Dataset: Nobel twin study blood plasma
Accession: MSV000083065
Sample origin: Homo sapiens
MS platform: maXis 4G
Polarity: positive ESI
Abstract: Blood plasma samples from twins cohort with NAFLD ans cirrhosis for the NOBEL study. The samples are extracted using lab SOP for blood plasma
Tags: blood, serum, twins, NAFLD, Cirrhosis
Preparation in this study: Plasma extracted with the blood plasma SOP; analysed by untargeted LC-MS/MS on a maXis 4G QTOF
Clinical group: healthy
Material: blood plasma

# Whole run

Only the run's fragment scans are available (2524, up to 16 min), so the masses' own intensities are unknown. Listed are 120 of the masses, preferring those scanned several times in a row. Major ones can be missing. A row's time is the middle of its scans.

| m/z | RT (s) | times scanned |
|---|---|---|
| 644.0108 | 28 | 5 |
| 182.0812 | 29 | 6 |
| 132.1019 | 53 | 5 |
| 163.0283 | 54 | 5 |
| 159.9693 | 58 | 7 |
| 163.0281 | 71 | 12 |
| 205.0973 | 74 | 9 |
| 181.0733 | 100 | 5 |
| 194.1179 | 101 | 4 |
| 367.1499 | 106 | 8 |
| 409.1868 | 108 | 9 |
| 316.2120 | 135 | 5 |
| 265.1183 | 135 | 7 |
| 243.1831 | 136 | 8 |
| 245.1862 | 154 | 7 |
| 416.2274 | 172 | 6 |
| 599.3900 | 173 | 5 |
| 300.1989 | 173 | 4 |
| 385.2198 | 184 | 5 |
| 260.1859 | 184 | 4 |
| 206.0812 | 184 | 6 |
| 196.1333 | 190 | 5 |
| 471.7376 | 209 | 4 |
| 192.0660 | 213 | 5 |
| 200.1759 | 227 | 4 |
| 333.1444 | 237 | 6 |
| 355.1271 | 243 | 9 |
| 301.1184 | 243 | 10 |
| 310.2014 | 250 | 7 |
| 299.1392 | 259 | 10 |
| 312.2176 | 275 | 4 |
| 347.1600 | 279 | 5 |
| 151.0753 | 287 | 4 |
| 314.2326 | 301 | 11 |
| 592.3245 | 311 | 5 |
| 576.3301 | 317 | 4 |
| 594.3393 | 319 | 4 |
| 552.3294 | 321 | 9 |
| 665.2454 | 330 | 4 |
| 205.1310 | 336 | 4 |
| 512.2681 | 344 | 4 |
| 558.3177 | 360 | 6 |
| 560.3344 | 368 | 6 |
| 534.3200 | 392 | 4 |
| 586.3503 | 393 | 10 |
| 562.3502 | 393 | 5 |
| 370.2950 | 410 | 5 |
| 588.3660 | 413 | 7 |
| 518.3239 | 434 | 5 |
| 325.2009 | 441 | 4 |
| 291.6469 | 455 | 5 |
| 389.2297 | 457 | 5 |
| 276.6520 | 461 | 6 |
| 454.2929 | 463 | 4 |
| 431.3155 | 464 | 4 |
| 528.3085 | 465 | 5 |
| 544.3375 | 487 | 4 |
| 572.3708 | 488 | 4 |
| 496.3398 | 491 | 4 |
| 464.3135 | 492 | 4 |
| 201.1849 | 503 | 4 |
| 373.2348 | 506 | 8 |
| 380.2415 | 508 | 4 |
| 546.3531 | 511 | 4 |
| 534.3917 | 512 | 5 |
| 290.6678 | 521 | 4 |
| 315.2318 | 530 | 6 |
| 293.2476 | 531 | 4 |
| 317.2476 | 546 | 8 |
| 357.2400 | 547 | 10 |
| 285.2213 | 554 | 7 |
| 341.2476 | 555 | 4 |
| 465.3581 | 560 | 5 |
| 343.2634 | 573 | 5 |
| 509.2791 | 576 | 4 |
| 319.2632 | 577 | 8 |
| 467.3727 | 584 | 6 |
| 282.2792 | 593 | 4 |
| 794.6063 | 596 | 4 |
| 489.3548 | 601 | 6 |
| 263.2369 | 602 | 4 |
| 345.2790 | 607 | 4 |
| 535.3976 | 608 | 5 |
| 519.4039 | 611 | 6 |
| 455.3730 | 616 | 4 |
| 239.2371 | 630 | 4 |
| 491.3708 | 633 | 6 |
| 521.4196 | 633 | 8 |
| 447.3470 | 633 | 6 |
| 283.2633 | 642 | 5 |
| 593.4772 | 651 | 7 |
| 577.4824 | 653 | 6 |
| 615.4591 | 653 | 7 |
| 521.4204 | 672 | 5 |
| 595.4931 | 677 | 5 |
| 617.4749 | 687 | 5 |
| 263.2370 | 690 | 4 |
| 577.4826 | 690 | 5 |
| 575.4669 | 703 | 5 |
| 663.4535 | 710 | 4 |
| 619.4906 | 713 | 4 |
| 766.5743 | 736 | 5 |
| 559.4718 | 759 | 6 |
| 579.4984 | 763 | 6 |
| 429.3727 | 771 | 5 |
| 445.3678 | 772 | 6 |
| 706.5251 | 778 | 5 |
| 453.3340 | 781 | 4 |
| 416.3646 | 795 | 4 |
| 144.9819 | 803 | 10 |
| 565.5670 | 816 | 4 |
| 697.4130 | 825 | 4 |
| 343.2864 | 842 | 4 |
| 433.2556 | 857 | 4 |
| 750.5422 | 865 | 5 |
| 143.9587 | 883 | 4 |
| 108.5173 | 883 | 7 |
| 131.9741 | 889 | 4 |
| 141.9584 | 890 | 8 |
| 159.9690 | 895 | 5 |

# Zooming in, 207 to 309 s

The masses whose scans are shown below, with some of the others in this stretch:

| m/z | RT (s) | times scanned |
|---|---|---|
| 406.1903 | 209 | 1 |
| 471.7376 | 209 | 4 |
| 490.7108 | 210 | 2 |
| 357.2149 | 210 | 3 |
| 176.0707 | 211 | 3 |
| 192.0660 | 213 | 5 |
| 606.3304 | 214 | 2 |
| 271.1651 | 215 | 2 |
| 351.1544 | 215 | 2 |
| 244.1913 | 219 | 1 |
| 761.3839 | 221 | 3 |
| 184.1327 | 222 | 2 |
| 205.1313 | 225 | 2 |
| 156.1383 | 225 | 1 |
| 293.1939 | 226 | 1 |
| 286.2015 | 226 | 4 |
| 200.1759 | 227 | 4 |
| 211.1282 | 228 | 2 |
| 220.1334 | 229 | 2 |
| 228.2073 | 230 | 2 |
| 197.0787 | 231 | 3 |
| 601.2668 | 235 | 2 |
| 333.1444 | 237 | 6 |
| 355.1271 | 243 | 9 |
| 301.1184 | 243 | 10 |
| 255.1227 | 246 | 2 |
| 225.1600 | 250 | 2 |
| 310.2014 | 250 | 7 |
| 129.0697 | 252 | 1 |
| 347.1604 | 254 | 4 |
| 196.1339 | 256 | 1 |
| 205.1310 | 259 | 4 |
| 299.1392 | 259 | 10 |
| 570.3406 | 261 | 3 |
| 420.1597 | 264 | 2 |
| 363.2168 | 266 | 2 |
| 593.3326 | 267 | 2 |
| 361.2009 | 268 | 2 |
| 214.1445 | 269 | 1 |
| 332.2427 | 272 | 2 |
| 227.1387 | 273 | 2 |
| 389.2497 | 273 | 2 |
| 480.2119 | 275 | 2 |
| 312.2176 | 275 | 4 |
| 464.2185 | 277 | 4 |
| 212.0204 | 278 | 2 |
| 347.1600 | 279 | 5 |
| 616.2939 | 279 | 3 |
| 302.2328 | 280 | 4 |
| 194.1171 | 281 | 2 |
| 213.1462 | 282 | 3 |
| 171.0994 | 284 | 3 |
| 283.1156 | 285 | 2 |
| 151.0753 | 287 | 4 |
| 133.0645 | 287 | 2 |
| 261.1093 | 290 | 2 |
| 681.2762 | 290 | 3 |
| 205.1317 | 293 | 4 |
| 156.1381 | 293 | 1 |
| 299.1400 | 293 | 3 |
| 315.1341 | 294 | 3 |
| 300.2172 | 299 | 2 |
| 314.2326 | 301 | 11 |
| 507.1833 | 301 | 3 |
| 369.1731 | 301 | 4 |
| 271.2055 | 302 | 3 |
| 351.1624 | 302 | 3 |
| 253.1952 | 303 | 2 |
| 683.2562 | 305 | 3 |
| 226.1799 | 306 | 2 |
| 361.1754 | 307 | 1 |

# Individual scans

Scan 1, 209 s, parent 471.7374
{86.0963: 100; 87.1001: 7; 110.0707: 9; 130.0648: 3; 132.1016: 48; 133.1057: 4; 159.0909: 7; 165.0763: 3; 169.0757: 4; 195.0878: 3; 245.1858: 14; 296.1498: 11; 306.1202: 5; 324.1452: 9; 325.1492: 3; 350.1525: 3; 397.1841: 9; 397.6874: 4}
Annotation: Fragments with one fitting formula: 132.1016 C6H14NO2+, 110.0707 C5H8N3+, 86.0963 C5H12N+.

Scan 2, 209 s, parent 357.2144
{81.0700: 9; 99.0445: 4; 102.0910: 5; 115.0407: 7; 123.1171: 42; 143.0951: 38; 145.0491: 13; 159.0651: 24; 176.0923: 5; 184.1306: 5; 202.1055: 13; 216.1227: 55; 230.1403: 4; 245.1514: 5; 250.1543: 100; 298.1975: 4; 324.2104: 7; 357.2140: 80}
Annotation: Fragments with one fitting formula: 123.1171 C9H15+, 102.0910 C5H12NO+, 81.0700 C6H9+.

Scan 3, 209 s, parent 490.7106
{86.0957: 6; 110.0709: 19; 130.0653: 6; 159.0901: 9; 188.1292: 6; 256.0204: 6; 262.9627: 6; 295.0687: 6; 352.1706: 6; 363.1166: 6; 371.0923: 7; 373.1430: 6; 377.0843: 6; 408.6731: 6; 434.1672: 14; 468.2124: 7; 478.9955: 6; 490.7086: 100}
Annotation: Fragments with one fitting formula: 130.0653 C9H8N+, 110.0709 C5H8N3+.

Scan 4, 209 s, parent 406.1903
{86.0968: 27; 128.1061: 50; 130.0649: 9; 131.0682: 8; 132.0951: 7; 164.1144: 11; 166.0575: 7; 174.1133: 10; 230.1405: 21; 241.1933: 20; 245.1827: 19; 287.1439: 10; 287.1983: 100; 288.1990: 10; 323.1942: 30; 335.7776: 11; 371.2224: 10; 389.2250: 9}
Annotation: Fragments with one fitting formula: 130.0649 C9H8N+, 86.0968 C5H12N+.

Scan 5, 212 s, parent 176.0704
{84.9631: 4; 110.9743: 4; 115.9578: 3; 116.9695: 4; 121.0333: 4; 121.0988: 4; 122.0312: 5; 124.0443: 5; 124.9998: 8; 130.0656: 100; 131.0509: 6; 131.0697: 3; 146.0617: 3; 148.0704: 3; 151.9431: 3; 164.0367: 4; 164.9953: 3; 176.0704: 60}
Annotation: [M+H]+ of C10H9NO2, probably Indole-3-acetic acid, O=C(O)Cc1c[nH]c2ccccc12. A better scan would help confirm this. Confidence 0.77.
Chance of each structure for C10H9NO2 [M+H]+:
Indole-3-acetic acid, O=C(O)Cc1c[nH]c2ccccc12, p=77%
none of these, p=23%
Peak assignments:
m/z 176.0704 C10H10NO2+ (precursor)
m/z 130.0656 C9H8N+ indolylmethyl (quinolinium)

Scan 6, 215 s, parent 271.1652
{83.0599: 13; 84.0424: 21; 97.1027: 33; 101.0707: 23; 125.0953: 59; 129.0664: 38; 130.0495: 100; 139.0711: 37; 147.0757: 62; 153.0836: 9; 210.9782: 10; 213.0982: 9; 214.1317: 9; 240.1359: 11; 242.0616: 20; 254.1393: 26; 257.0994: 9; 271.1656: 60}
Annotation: The ion is C13H23N2O4+. Confidence 0.99.
Peak assignments:
m/z 271.1656 C13H23N2O4+ (precursor)
m/z 254.1393 C13H20NO4+ (loss of NH3)
m/z 147.0757 C5H11N2O3+ (loss of C8H12O)
m/z 139.0711 C3H11N2O4+ (loss of C10H12)
m/z 130.0495 C5H8NO3+ (loss of C8H15NO)
m/z 129.0664 C5H9N2O2+ (loss of C8H14O2)
m/z 125.0953 C8H13O+ (loss of C5H10N2O3)
m/z 101.0707 C4H9N2O+ (loss of C9H14O3)
m/z 83.0599 C4H7N2+ (loss of C9H16O4)

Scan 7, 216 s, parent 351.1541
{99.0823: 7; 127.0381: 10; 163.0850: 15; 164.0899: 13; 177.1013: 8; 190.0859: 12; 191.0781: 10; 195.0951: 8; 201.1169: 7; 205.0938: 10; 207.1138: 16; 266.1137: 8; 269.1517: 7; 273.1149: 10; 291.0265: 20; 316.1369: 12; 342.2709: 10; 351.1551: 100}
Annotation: Ion formula probably C17H23N2O6+. A better scan would help confirm this.

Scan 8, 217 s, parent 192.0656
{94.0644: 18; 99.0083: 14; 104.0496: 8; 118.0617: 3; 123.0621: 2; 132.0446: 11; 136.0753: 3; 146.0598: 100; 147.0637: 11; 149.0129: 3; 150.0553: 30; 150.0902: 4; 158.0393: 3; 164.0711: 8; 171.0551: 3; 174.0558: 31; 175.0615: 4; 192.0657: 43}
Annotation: Likely formula C10H9NO3 ([M+H]+, ion C10H10NO3+). Confidence 0.86.
Peak assignments:
m/z 192.0657 C10H10NO3+ (precursor)
m/z 164.0711 C9H10NO2+ (loss of CO)
m/z 150.0553 C8H8NO2+ (loss of C2H2O)
m/z 146.0598 C9H8NO+ (loss of CH2O2)
m/z 132.0446 C8H6NO+ (loss of C2H4O2)
m/z 104.0496 C7H6N+ (loss of C3H4O3)
m/z 99.0083 C4H3O3+ (loss of C6H7N)
m/z 94.0644 C6H8N+ (loss of C4H2O3)

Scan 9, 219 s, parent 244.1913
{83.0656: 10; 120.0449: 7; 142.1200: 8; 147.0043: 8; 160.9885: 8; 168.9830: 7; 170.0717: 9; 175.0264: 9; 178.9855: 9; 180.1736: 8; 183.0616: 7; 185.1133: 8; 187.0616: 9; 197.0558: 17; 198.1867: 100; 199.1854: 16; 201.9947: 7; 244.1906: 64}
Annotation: The ion is C13H26NO3+. A better scan would help confirm this.

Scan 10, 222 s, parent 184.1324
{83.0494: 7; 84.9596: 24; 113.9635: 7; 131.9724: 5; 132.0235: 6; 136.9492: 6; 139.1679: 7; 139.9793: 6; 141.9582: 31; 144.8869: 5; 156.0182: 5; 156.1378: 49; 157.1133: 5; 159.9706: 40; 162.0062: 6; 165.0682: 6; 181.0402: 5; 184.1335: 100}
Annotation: Ion formula probably C10H18NO2+. A better scan would help confirm this.

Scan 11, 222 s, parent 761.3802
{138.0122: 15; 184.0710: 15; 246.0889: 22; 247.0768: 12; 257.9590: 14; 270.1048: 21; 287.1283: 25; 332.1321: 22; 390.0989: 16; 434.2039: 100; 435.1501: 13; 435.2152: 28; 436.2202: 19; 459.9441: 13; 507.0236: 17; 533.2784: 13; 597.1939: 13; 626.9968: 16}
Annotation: Ion formula probably C35H53N8O11+. A better scan would help confirm this. Confidence 0.75.
Peak assignments:
m/z 435.1501 C19H23N4O8+
m/z 434.2039 C20H28N5O6+
m/z 270.1048 C6H16N5O7+
m/z 247.0768 C5H15N2O9+
m/z 184.0710 C7H10N3O3+

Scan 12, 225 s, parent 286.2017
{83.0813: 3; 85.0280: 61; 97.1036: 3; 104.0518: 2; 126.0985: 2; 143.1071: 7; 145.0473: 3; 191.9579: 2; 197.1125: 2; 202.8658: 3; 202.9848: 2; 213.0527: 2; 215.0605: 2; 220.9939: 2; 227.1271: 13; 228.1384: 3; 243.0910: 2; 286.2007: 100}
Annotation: The ion is C15H28NO4+. Confidence 0.97.
Peak assignments:
m/z 286.2007 C15H28NO4+ (precursor)
m/z 227.1271 C12H19O4+ (loss of C3H9N)
m/z 143.1071 C8H15O2+ (loss of C7H13NO2)
m/z 85.0280 C4H5O2+

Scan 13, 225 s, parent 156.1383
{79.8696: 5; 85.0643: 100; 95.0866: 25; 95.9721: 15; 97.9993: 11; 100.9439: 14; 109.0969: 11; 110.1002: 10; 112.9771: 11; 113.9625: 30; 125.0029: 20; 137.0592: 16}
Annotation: Ion formula probably C9H18NO+.

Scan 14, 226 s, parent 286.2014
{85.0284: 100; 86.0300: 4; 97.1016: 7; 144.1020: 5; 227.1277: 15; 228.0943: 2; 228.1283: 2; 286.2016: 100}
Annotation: The ion is C15H28NO4+. Confidence 1.00.
Peak assignments:
m/z 286.2016 C15H28NO4+ (precursor)
m/z 227.1277 C12H19O4+ (loss of C3H9N)
m/z 144.1020 C7H14NO2+ (loss of C8H14O2)
m/z 97.1016 C7H13+ (loss of C8H15NO4)
m/z 85.0284 C4H5O2+

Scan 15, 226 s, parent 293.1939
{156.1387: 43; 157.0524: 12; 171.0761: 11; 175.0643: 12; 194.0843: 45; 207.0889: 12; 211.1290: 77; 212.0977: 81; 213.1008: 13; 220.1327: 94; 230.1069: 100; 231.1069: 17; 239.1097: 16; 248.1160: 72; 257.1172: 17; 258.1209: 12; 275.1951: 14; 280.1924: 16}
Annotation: Fragments with one fitting formula: 156.1387 C9H18NO+.

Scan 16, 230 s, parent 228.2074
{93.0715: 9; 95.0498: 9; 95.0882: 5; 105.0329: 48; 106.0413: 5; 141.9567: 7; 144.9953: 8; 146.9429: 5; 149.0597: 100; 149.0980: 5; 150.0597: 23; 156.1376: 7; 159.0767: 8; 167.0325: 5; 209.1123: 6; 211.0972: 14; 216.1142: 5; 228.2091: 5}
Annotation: No annotation.

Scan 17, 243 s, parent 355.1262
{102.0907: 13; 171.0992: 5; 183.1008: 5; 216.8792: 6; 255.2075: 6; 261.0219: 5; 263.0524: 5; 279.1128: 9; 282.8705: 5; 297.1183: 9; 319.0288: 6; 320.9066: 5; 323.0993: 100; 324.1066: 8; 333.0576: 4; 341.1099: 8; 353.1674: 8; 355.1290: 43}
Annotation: Likely formula C17H20N2O5 ([M+Na]+, ion C17H20N2NaO5+). This ion alone may not settle the call. Confidence 0.90.
Peak assignments:
m/z 355.1290 C17H20N2NaO5+ (precursor)
m/z 341.1099 C16H18N2NaO5+ (loss of CH2)
m/z 323.0993 C16H16N2NaO4+ (loss of CH4O)
m/z 279.1128 C17H15N2O2+
m/z 183.1008 C10H15O3+ (loss of C7H5N2NaO2)
m/z 102.0907 C5H12NO+

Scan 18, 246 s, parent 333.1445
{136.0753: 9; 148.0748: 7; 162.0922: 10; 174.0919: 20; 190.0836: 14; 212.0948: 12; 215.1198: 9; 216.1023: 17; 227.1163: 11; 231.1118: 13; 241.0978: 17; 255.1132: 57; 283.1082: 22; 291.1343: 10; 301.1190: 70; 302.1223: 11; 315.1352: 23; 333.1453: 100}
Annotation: Likely formula C17H20N2O5 ([M+H]+, ion C17H21N2O5+). Confidence 0.96.
Peak assignments:
m/z 333.1453 C17H21N2O5+ (precursor)
m/z 301.1190 C16H17N2O4+ (loss of CH4O)
m/z 291.1343 C15H19N2O4+ (loss of C2H2O)
m/z 283.1082 C16H15N2O3+
m/z 255.1132 C15H15N2O2+ (loss of C2H6O3)
m/z 241.0978 C14H13N2O2+ (loss of C3H8O3)
m/z 231.1118 C13H15N2O2+ (loss of C4H6O3)
m/z 216.1023 C13H14NO2+ (loss of C4H7NO3)
m/z 212.0948 C13H12N2O+•
m/z 174.0919 C11H12NO+ (loss of C6H9NO4)
m/z 148.0748 C9H10NO+ (loss of C8H11NO4)
m/z 136.0753 C8H10NO+ (loss of C9H11NO4)

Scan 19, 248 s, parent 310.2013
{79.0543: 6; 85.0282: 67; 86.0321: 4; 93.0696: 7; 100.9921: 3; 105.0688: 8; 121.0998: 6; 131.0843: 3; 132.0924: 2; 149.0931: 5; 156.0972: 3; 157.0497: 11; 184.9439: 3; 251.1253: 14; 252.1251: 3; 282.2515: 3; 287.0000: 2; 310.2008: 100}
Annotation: The ion is C17H28NO4+. Confidence 1.00. Class: Fatty Acyls.
Peak assignments:
m/z 310.2008 C17H28NO4+ (precursor)
m/z 157.0497 C7H9O4+ (loss of C10H19N)
m/z 105.0688 C8H9+
m/z 93.0696 C7H9+
m/z 85.0282 C4H5O2+
m/z 79.0543 C6H7+

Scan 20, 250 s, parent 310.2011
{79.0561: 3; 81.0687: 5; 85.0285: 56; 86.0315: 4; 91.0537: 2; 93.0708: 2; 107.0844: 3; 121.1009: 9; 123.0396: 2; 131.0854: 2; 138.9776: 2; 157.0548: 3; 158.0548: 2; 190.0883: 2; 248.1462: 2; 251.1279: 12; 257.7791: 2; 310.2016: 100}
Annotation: The ion is C17H28NO4+. Confidence 1.00.
Peak assignments:
m/z 310.2016 C17H28NO4+ (precursor)
m/z 251.1279 C14H19O4+ (loss of C3H9N)
m/z 121.1009 C9H13+ (loss of C8H15NO4)
m/z 85.0285 C4H5O2+

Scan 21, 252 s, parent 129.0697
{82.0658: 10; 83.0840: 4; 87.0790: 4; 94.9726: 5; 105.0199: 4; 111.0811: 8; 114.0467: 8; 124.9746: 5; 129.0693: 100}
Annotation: The ion is C10H9+. May be an in-source fragment.

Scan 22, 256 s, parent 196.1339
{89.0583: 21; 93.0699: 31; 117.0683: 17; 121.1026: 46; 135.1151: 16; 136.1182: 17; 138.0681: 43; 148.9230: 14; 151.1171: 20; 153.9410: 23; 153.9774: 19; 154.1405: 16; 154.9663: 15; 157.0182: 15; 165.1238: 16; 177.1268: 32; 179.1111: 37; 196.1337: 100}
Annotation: Mass differences fit C2H5NO2 to 121.1026. Fragments with one fitting formula: 93.0699 C7H9+.

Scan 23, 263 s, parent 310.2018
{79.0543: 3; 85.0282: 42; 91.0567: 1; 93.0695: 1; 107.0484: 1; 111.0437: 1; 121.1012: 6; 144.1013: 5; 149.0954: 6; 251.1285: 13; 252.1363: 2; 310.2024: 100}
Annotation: CAR 10:3, C17H27NO4, [M+H]+; acylcarnitine by its class-specific fragments.
Peak assignments:
m/z 310.2024 C17H28NO4+ (precursor)
m/z 251.1285 C14H19O4+ (loss of C3H9N)
m/z 149.0954 C10H13O+ (loss of C7H15NO3)
m/z 144.1013 C7H14NO2+ (loss of C10H14O2)
m/z 121.1012 C9H13+ (loss of C8H15NO4)
m/z 85.0282 C4H5O2+
m/z 79.0543 C6H7+

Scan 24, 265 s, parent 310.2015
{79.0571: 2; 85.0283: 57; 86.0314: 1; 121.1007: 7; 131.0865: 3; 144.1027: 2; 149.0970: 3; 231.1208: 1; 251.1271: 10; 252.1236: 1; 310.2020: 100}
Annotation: acylcarnitine; CAR 10:3; C17H27NO4; [M+H]+.
Peak assignments:
m/z 310.2020 C17H28NO4+ (precursor)
m/z 251.1271 C14H19O4+ (loss of C3H9N)
m/z 121.1007 C9H13+ (loss of C8H15NO4)
m/z 85.0283 C4H5O2+

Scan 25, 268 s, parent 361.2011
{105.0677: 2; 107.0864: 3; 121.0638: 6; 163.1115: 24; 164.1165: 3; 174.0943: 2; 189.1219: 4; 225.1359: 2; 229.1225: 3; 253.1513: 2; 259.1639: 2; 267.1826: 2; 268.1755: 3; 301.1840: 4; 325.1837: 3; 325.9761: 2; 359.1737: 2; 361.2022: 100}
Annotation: The ion is C21H29O5+. Confidence 0.99.
Chance of each structure for C21H28O5 [M+H]+:
CC12CCC(=O)CC1=CCC1C2C(=O)CC2(C)C1CCC2(O)C(=O)CO, p=27%
Cortisone, CC12CCC(=O)C=C1CCC1C2C(=O)CC2(C)C1CCC2(O)C(=O)CO, p=4%
none of these, p=69%
Peak assignments:
m/z 361.2022 C21H29O5+ (precursor)
m/z 229.1225 C15H17O2+ (loss of C6H12O3)
m/z 163.1115 C11H15O+ (loss of C10H14O4)
m/z 121.0638 C8H9O+
m/z 107.0864 C8H11+

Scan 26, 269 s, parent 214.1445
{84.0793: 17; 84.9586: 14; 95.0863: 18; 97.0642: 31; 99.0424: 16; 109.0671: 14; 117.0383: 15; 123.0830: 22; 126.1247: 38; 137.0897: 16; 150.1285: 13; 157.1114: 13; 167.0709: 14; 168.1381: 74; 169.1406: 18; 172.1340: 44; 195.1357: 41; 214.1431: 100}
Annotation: The ion is C11H20NO3+. A better scan would help confirm this.

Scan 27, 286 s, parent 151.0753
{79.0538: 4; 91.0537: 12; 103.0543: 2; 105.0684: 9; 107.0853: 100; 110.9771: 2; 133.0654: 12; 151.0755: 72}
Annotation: The ion is C9H11O2+. Confidence 1.00.
Peak assignments:
m/z 151.0755 C9H11O2+ (precursor)
m/z 133.0654 C9H9O+ (loss of H2O)
m/z 107.0853 C8H11+ (loss of CO2)
m/z 91.0537 C7H7+ (loss of C2H4O2)

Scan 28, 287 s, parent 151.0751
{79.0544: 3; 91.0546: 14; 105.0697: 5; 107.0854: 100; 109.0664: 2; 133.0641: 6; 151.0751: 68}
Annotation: The ion is C9H11O2+. Confidence 1.00.
Peak assignments:
m/z 151.0751 C9H11O2+ (precursor)
m/z 133.0641 C9H9O+ (loss of H2O)
m/z 107.0854 C8H11+ (loss of CO2)
m/z 105.0697 C8H9+ (loss of CH2O2)
m/z 91.0546 C7H7+ (loss of C2H4O2)

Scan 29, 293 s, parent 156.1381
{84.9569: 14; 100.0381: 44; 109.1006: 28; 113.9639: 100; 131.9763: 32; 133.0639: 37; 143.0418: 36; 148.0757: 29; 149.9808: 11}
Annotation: The ion is C9H18NO+. May be an in-source fragment. Some main peaks are unassigned, so the spectrum may be mixed.

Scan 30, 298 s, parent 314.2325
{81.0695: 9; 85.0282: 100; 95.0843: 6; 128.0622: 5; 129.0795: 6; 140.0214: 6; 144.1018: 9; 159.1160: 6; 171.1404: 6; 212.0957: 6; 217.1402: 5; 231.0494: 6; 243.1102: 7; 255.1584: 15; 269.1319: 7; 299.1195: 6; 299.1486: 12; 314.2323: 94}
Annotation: Level 3: CAR 10:1 | C17H31NO4 | [M+H]+.
Peak assignments:
m/z 314.2323 C17H32NO4+ (precursor)
m/z 255.1584 C14H23O4+ (loss of C3H9N)
m/z 159.1160 C12H15+
m/z 144.1018 C7H14NO2+ (loss of C10H18O2)
m/z 85.0282 C4H5O2+
m/z 81.0695 C6H9+

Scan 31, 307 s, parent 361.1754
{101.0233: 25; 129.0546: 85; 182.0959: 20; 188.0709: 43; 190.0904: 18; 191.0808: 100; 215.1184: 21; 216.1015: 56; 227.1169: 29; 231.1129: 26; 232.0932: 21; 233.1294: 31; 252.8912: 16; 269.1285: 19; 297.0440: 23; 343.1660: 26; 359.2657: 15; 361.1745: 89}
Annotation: Ion formula probably C19H25N2O5+. Confidence 0.57.
Peak assignments:
m/z 361.1745 C19H25N2O5+ (precursor)
m/z 343.1660 C19H23N2O4+ (loss of H2O)
m/z 269.1285 C16H17N2O2+ (loss of C3H8O3)
m/z 231.1129 C13H15N2O2+ (loss of C6H10O3)
m/z 227.1169 C14H15N2O+ (loss of C5H10O4)
m/z 216.1015 C13H14NO2+ (loss of C6H11NO3)
m/z 215.1184 C13H15N2O+ (loss of C6H10O4)
m/z 191.0808 C10H11N2O2+ (loss of C9H14O3)
m/z 188.0709 C11H10NO2+ (loss of C8H15NO3)
m/z 182.0959 C13H12N+ (loss of C6H13NO5)
m/z 129.0546 C6H9O3+
m/z 101.0233 C4H5O3+

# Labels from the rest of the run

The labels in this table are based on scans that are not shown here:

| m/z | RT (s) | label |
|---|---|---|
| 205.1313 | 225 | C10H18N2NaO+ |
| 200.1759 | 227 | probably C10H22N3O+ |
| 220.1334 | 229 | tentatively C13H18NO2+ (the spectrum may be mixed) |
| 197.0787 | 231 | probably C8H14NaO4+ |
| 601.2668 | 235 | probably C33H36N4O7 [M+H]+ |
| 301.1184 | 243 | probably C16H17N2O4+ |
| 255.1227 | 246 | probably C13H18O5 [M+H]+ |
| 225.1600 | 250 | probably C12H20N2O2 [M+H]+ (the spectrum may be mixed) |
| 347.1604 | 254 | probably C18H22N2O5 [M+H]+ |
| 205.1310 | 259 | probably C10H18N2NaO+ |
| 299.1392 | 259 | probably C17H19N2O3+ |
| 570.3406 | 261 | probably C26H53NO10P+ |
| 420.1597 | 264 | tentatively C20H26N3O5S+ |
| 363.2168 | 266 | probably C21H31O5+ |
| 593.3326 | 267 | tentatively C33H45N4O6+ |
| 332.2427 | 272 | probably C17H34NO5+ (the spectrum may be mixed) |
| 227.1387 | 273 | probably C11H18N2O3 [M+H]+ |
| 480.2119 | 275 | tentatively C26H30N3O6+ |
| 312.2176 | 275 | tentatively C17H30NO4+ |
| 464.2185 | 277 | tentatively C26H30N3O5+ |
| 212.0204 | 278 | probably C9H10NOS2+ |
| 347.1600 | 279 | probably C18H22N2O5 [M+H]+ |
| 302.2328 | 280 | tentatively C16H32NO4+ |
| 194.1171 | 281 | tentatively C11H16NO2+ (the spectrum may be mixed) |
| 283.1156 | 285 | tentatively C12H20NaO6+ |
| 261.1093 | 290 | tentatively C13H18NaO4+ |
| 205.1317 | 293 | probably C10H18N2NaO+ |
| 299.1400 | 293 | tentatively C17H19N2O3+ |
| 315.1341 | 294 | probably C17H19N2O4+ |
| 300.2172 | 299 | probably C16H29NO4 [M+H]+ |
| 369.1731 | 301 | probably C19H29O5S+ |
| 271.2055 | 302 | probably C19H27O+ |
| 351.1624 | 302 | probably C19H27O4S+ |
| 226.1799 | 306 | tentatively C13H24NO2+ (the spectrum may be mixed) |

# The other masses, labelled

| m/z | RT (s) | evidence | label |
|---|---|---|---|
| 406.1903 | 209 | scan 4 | unknown |
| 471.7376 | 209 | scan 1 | unknown |
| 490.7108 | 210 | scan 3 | unknown |
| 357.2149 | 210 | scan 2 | unknown |
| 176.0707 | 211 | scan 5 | likely Indole-3-acetic acid, C10H9NO2 [M+H]+ |
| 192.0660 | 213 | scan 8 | probably C10H9NO3 [M+H]+ |
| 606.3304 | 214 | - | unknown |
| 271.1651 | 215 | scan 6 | C13H23N2O4+ |
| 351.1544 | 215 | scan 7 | tentatively C17H23N2O6+ |
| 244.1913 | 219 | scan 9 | probably C13H26NO3+ |
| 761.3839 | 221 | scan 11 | tentatively C35H53N8O11+ |
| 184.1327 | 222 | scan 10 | tentatively C10H18NO2+ |
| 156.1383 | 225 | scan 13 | tentatively C9H18NO+ |
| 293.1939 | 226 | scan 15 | unknown |
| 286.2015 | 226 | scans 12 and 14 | C15H28NO4+ |
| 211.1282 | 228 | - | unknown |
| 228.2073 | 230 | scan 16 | unknown |
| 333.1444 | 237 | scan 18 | probably C17H20N2O5 [M+H]+ |
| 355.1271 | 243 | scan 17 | probably C17H20N2O5 [M+Na]+ |
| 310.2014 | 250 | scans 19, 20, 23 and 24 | CAR 10:3, C17H27NO4 [M+H]+ |
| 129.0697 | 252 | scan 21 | probably C10H9+ |
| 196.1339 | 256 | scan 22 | unknown |
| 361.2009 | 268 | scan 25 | C21H29O5+ |
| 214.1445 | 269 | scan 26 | probably C11H20NO3+ |
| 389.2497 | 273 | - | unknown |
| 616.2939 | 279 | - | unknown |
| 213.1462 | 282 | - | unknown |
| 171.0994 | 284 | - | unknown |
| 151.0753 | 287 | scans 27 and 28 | C9H11O2+ |
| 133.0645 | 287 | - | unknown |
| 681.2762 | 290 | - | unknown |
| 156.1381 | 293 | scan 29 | probably C9H18NO+ (the spectrum may be mixed) |
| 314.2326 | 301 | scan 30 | CAR 10:1, C17H31NO4 [M+H]+ |
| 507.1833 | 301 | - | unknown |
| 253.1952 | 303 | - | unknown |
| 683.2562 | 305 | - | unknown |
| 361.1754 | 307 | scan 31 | tentatively C19H25N2O5+ |